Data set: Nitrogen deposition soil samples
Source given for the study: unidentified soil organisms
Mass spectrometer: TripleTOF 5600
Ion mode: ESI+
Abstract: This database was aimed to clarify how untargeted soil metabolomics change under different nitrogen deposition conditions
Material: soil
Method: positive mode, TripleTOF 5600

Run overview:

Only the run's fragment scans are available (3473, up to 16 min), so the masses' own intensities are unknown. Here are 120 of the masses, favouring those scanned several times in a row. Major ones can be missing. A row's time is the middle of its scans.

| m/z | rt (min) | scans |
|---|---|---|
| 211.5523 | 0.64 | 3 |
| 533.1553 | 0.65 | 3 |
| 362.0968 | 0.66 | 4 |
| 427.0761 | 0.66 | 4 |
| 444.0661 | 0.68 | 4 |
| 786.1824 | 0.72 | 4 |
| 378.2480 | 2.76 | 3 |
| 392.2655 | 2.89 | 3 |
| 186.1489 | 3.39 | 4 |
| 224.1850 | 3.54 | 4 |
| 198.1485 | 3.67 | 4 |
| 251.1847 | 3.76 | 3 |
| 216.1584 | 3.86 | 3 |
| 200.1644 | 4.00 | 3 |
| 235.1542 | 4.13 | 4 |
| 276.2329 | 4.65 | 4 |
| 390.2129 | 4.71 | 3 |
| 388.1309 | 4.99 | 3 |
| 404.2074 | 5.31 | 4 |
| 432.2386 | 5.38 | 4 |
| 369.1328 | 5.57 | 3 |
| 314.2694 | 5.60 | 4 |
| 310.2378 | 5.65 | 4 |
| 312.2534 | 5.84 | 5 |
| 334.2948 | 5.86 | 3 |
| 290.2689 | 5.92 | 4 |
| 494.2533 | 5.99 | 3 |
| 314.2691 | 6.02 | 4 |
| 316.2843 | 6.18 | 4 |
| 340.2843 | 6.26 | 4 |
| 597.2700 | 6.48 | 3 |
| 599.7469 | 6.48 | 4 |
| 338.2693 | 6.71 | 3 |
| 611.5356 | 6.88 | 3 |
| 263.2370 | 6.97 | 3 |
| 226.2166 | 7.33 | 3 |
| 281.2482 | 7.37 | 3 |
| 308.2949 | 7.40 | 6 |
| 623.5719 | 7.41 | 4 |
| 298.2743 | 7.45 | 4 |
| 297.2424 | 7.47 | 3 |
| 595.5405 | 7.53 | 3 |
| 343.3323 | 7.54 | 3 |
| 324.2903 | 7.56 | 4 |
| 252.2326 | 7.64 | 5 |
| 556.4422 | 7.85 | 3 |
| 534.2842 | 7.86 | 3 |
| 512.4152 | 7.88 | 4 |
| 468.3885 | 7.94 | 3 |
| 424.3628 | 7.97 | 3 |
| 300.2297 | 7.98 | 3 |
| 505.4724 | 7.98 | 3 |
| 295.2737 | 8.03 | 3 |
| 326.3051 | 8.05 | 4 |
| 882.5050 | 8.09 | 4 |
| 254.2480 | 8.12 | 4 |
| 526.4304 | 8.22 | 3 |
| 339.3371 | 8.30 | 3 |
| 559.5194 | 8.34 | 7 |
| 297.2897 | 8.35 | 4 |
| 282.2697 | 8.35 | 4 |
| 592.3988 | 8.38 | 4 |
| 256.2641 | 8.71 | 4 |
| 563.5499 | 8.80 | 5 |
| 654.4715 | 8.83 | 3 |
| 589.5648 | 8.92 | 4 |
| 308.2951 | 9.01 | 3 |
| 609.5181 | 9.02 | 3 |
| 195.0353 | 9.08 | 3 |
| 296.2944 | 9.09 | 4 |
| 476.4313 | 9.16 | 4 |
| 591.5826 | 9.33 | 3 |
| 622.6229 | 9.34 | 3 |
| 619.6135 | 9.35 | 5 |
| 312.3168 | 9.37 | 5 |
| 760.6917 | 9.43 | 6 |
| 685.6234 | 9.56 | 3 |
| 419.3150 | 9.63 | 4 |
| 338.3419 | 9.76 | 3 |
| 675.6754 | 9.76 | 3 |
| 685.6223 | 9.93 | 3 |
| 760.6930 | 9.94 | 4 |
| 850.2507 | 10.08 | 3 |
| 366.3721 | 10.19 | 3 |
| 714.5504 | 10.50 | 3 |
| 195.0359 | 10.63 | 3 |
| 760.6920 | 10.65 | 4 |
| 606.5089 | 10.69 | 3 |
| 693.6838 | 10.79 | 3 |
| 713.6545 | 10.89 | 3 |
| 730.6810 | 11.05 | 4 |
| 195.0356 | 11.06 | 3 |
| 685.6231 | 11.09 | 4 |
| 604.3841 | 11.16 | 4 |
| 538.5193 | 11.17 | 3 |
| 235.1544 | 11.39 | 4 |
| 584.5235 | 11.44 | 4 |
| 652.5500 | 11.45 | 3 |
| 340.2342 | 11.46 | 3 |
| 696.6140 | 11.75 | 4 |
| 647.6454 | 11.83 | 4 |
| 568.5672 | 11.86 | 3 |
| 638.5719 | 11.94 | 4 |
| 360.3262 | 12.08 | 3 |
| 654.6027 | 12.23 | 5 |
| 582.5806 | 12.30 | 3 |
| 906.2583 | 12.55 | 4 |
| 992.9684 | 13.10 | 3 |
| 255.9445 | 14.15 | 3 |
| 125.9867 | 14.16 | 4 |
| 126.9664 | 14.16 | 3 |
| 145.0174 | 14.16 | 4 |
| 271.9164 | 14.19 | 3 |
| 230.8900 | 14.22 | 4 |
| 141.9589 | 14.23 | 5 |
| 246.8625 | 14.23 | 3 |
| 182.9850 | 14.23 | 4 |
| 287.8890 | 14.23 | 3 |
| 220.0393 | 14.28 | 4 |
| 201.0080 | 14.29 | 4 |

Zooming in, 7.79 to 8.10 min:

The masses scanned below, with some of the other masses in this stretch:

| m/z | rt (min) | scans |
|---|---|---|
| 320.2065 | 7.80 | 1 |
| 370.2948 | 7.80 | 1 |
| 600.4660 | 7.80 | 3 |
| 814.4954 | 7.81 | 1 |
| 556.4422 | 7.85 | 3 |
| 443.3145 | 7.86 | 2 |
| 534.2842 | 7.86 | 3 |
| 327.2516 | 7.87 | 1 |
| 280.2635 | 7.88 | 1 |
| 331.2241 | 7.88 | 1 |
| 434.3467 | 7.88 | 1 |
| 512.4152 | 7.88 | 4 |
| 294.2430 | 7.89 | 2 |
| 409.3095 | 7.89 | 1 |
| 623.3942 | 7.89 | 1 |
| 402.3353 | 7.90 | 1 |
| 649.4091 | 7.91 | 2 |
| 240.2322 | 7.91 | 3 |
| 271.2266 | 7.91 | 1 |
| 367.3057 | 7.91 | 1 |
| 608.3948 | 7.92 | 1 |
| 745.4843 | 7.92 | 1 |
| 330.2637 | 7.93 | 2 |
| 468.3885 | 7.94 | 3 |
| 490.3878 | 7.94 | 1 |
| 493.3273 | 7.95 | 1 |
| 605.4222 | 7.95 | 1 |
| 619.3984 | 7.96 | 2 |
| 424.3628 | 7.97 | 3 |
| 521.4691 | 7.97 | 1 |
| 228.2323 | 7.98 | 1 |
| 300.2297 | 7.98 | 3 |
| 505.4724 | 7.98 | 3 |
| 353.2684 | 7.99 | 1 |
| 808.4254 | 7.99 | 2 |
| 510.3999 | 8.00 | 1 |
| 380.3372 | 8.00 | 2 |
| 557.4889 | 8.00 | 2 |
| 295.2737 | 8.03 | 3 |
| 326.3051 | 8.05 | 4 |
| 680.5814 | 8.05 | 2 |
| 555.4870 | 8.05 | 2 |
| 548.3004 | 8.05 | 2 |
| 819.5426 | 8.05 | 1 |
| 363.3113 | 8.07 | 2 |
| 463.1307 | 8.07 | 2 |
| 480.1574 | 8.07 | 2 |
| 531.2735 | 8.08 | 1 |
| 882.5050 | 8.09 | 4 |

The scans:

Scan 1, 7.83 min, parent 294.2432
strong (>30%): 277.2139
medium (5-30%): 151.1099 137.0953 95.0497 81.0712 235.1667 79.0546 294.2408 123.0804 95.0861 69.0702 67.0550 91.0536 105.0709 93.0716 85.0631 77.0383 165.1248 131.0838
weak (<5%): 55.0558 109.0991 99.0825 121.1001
The ion is C18H32NO2+. This scan alone may not settle the call.

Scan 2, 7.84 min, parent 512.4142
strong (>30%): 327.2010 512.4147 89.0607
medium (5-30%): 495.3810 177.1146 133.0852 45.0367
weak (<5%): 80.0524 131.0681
The ion is C26H58NO8+. Likely class: Organooxygen compounds. This scan alone may not settle the call.
Peaks: 89.0607 C4H9O2+; 133.0852 C6H13O3+; 177.1146 C11H15NO+•; 327.2010 C14H31O8+; 512.4147 C26H58NO8+ precursor

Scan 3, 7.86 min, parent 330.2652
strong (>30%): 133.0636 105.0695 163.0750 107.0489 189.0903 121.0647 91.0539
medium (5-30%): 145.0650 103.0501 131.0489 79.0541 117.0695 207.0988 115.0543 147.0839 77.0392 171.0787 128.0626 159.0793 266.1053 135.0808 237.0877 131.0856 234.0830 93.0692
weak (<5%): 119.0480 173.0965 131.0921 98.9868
Ion formula probably C18H36NO4+.
Peaks: 77.0392 C6H5+; 79.0541 C6H7+; 91.0539 C7H7+; 93.0692 C7H9+; 105.0695 C8H9+; 107.0489 C7H7O+; 115.0543 C9H7+; 117.0695 C9H9+; 121.0647 C8H9O+; 131.0489 C9H7O+; 131.0856 C10H11+; 135.0808 C9H11O+; 145.0650 C10H9O+; 163.0750 C10H11O2+; 173.0965 C12H13O+

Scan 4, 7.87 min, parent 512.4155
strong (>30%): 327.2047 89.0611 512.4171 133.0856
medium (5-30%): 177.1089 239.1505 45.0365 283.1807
The ion is C26H58NO8+. This scan alone may not settle the call.

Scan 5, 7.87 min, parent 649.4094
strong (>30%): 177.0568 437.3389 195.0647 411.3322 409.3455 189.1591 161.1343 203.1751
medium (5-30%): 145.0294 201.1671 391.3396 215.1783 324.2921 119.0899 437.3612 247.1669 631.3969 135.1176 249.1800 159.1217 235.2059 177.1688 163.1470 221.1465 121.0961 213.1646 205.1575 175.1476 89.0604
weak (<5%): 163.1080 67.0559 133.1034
The ion is C40H57O7+. This scan alone may not settle the call.

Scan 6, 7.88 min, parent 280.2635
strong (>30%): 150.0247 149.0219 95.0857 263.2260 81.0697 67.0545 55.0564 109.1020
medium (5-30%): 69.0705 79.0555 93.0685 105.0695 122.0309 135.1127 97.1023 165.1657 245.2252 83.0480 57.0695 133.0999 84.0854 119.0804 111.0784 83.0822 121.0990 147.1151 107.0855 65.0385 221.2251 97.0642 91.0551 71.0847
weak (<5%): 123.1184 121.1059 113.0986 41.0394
The ion is C18H34NO+.

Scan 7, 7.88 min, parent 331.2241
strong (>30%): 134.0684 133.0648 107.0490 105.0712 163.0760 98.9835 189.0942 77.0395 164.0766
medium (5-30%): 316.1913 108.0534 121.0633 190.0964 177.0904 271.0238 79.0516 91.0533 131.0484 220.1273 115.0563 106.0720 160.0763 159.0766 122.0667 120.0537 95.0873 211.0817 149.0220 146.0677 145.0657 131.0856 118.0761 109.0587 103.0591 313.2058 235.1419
Small ions: 131.0856 C10H11+, 77.0395 C6H5+.

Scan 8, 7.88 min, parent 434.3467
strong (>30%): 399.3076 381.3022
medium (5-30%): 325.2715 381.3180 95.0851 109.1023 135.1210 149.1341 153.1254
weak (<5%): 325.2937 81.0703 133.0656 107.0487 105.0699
The ion is C23H48NO6+. This scan alone may not settle the call.

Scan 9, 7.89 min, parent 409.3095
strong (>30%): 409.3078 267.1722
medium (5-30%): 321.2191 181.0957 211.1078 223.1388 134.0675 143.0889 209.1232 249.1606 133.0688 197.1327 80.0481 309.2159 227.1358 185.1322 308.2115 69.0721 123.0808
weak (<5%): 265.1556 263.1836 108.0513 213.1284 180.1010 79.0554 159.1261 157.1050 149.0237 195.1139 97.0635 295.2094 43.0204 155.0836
Ion formula probably C28H41O2+.

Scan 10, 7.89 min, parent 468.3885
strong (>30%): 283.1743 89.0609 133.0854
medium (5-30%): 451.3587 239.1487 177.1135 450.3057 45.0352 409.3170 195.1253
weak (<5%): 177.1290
C24H54NO7+; most likely C24H50O7 as [M+NH4]+. No structure assigned. Likely class: Organooxygen compounds.
Peaks: 239.1487 C10H23O6+; 283.1743 C12H27O7+; 409.3170 C21H45O7+ (loss of C3H9N)
Chance of each structure for C24H50O7 [M+NH4]+: Hexaethylene glycol monododecyl ether, CCCCCCCCCCCCOCCOCCOCCOCCOCCOCCO (38%); CCCCCCCCCCC(C)OCCOCCOCCOCCOCCOCCO (in silico) (5%); not listed (57%)

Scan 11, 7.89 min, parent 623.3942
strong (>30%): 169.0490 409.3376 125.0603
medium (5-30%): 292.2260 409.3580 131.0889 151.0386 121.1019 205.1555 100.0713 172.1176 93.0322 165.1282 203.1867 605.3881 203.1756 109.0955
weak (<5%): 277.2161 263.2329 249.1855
Ion formula probably C38H55O7+.
Peaks: 121.1019 C9H13+; 125.0603 C7H9O2+; 151.0386 C8H7O3+; 165.1282 C11H17O+; 169.0490 C8H9O4+; 249.1855 C16H25O2+; 277.2161 C18H29O2+; 605.3881 C38H53O6+ (loss of H2O)
Chance of each structure for C38H54O7 [M+H]+: C=C(C)C1CCC2(C(=O)O)CCC3(COC(=O)c4ccc(O)c(OC)c4)C(CCC4C5(C)CCC(O)C(C)(C)C5CCC43C)C12 (14%); not listed (86%)

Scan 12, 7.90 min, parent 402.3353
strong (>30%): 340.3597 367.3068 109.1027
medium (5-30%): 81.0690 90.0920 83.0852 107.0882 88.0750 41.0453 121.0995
Small ions: 90.0920 C4H12NO+, 88.0750 C4H10NO+, 83.0852 C6H11+.

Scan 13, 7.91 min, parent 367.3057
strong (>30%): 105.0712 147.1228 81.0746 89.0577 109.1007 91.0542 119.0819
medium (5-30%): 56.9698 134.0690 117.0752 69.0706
Small ions: 109.1007 C8H13+, 91.0542 C7H7+, 69.0706 C5H9+. Possible markers: 91.0542 (benzyl or tropylium).

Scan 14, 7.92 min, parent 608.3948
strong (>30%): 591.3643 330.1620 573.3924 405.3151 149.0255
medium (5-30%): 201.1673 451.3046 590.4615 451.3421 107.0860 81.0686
Losses from the precursor: C8H13NO5 to 405.3151. Small ions: 107.0860 C8H11+.

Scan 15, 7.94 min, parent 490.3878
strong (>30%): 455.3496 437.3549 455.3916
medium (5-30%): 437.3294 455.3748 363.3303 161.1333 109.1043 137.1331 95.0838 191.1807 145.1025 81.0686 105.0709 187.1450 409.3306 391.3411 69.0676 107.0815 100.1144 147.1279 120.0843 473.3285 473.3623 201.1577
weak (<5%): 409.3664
The ion is C30H52NO4+.
Peaks: 105.0709 C8H9+; 137.1331 C10H17+; 161.1333 C12H17+; 191.1807 C14H23+; 409.3306 C25H45O4+ (loss of C5H7N); 409.3664 C26H49O3+ (loss of C4H3NO); 455.3496 C30H47O3+ (loss of H2O + NH3); 455.3748 C30H49NO2+•; 473.3623 C30H49O4+ (loss of NH3)

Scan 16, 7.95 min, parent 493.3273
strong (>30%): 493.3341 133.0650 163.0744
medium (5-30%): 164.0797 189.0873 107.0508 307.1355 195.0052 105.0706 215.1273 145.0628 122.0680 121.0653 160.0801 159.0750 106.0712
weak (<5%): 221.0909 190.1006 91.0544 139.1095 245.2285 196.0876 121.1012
Small ions: 121.1012 C9H13+, 121.0653 C8H9O+, 105.0706 C8H9+, 91.0544 C7H7+.

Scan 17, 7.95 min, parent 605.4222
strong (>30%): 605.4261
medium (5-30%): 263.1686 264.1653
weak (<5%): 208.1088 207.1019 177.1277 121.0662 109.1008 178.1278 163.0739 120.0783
The ion is C30H62NaO10+. This ion alone may not settle the call.

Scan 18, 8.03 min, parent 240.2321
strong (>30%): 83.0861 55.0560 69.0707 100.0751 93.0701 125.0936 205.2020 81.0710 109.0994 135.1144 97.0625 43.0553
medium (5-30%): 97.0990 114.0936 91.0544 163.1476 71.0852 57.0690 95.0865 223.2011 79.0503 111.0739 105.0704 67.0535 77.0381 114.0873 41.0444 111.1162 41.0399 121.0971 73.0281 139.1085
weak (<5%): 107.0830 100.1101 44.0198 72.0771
C15H30NO+; most likely C15H29NO as [M+H]+. No structure assigned.
Peaks: 43.0553 C3H7+; 57.0690 C4H9+; 67.0535 C5H7+; 69.0707 C5H9+; 71.0852 C5H11+; 77.0381 C6H5+; 81.0710 C6H9+; 83.0861 C6H11+; 91.0544 C7H7+; 93.0701 C7H9+; 95.0865 C7H11+; 100.0751 C5H10NO+; 105.0704 C8H9+; 111.1162 C8H15+; 163.1476 C12H19+

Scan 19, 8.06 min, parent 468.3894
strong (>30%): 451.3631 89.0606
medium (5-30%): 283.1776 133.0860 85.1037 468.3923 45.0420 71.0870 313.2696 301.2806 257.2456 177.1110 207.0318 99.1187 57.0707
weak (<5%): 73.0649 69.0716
C24H54NO7+; most likely C24H50O7 as [M+NH4]+. No structure assigned. Likely class: Organooxygen compounds. This scan alone may not settle the call.
Peaks: 57.0707 C4H9+; 73.0649 C4H9O+; 451.3631 C24H51O7+ (loss of NH3); 468.3923 C24H54NO7+ precursor
Chance of each structure for C24H50O7 [M+NH4]+: Hexaethylene glycol monododecyl ether, CCCCCCCCCCCCOCCOCCOCCOCCOCCOCCO (41%); CCCCCCCCCCC(C)OCCOCCOCCOCCOCCOCCO (in silico) (4%); CCCCCCCC(CCCC)OCCOCCOCCOCCOCCOCCO (3%); not listed (52%)

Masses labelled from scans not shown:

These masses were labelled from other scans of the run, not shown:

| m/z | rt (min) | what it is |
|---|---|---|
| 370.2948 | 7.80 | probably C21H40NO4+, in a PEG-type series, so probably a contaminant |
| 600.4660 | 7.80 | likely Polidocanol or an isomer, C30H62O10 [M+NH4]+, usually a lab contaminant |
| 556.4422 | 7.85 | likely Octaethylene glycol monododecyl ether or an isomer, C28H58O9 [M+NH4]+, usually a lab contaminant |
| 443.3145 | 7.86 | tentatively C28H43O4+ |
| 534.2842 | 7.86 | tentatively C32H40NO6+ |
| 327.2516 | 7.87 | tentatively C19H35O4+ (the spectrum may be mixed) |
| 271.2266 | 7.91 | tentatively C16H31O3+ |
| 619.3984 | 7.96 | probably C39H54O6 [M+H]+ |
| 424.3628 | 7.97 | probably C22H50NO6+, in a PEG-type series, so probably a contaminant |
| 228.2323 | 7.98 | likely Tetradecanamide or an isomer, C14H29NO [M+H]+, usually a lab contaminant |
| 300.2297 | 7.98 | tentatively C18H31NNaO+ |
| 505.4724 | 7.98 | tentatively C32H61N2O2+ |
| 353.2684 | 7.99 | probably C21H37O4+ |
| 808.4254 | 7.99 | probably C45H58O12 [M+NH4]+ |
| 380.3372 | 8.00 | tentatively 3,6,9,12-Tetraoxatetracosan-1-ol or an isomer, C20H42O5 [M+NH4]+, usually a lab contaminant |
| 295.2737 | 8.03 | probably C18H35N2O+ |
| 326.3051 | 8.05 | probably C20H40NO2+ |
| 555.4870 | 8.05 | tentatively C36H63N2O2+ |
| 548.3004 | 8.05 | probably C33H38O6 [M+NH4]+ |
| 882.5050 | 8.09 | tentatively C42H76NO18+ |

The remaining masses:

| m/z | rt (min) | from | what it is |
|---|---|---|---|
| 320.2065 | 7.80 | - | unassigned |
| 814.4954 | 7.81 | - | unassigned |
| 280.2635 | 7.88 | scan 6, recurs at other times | probably C18H34NO+ (perhaps background, or a peak's tail) |
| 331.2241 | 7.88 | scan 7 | unassigned |
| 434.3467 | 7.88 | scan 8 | probably C23H48NO6+ |
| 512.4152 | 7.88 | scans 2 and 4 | probably C26H58NO8+, in a PEG-type series, so probably a contaminant |
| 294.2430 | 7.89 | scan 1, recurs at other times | probably C18H32NO2+ (perhaps background, or a peak's tail) |
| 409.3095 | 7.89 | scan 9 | tentatively C28H41O2+ |
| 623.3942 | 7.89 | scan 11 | tentatively C38H55O7+ |
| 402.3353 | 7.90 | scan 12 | unassigned |
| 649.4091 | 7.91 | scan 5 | probably C40H57O7+ |
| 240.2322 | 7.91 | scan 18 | probably C15H29NO [M+H]+ |
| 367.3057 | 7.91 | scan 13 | unassigned |
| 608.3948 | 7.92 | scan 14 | unassigned |
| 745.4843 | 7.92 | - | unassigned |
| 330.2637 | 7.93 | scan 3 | tentatively C18H36NO4+ |
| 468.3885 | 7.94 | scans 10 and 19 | probably C24H50O7 [M+NH4]+, in a PEG-type series, so probably a contaminant |
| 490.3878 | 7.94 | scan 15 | C30H52NO4+ |
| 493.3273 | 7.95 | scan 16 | unassigned |
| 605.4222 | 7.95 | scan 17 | probably C30H62NaO10+ |
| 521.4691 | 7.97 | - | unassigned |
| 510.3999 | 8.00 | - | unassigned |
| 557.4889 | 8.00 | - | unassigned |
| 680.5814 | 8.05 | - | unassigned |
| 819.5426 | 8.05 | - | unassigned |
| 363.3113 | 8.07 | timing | probably [M+H]+ of the molecule that gives 380.3372 (tentatively 3,6,9,12-Tetraoxatetracosan-1-ol or an isomer), usually a lab contaminant |
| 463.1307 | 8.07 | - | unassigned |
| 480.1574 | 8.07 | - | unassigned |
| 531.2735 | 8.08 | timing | probably [M+H]+ of the molecule that gives 548.3004 (C33H38O6) |

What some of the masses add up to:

- At 8.00 min, 2 masses probably come from one molecule, tentatively 3,6,9,12-Tetraoxatetracosan-1-ol or an isomer (C20H42O5), usually a lab contaminant: 380.3372 [M+NH4]+ and 363.3113 [M+H]+.
- At 8.05 min, 2 masses probably come from one molecule, C33H38O6: 548.3004 [M+NH4]+ and 531.2735 [M+H]+.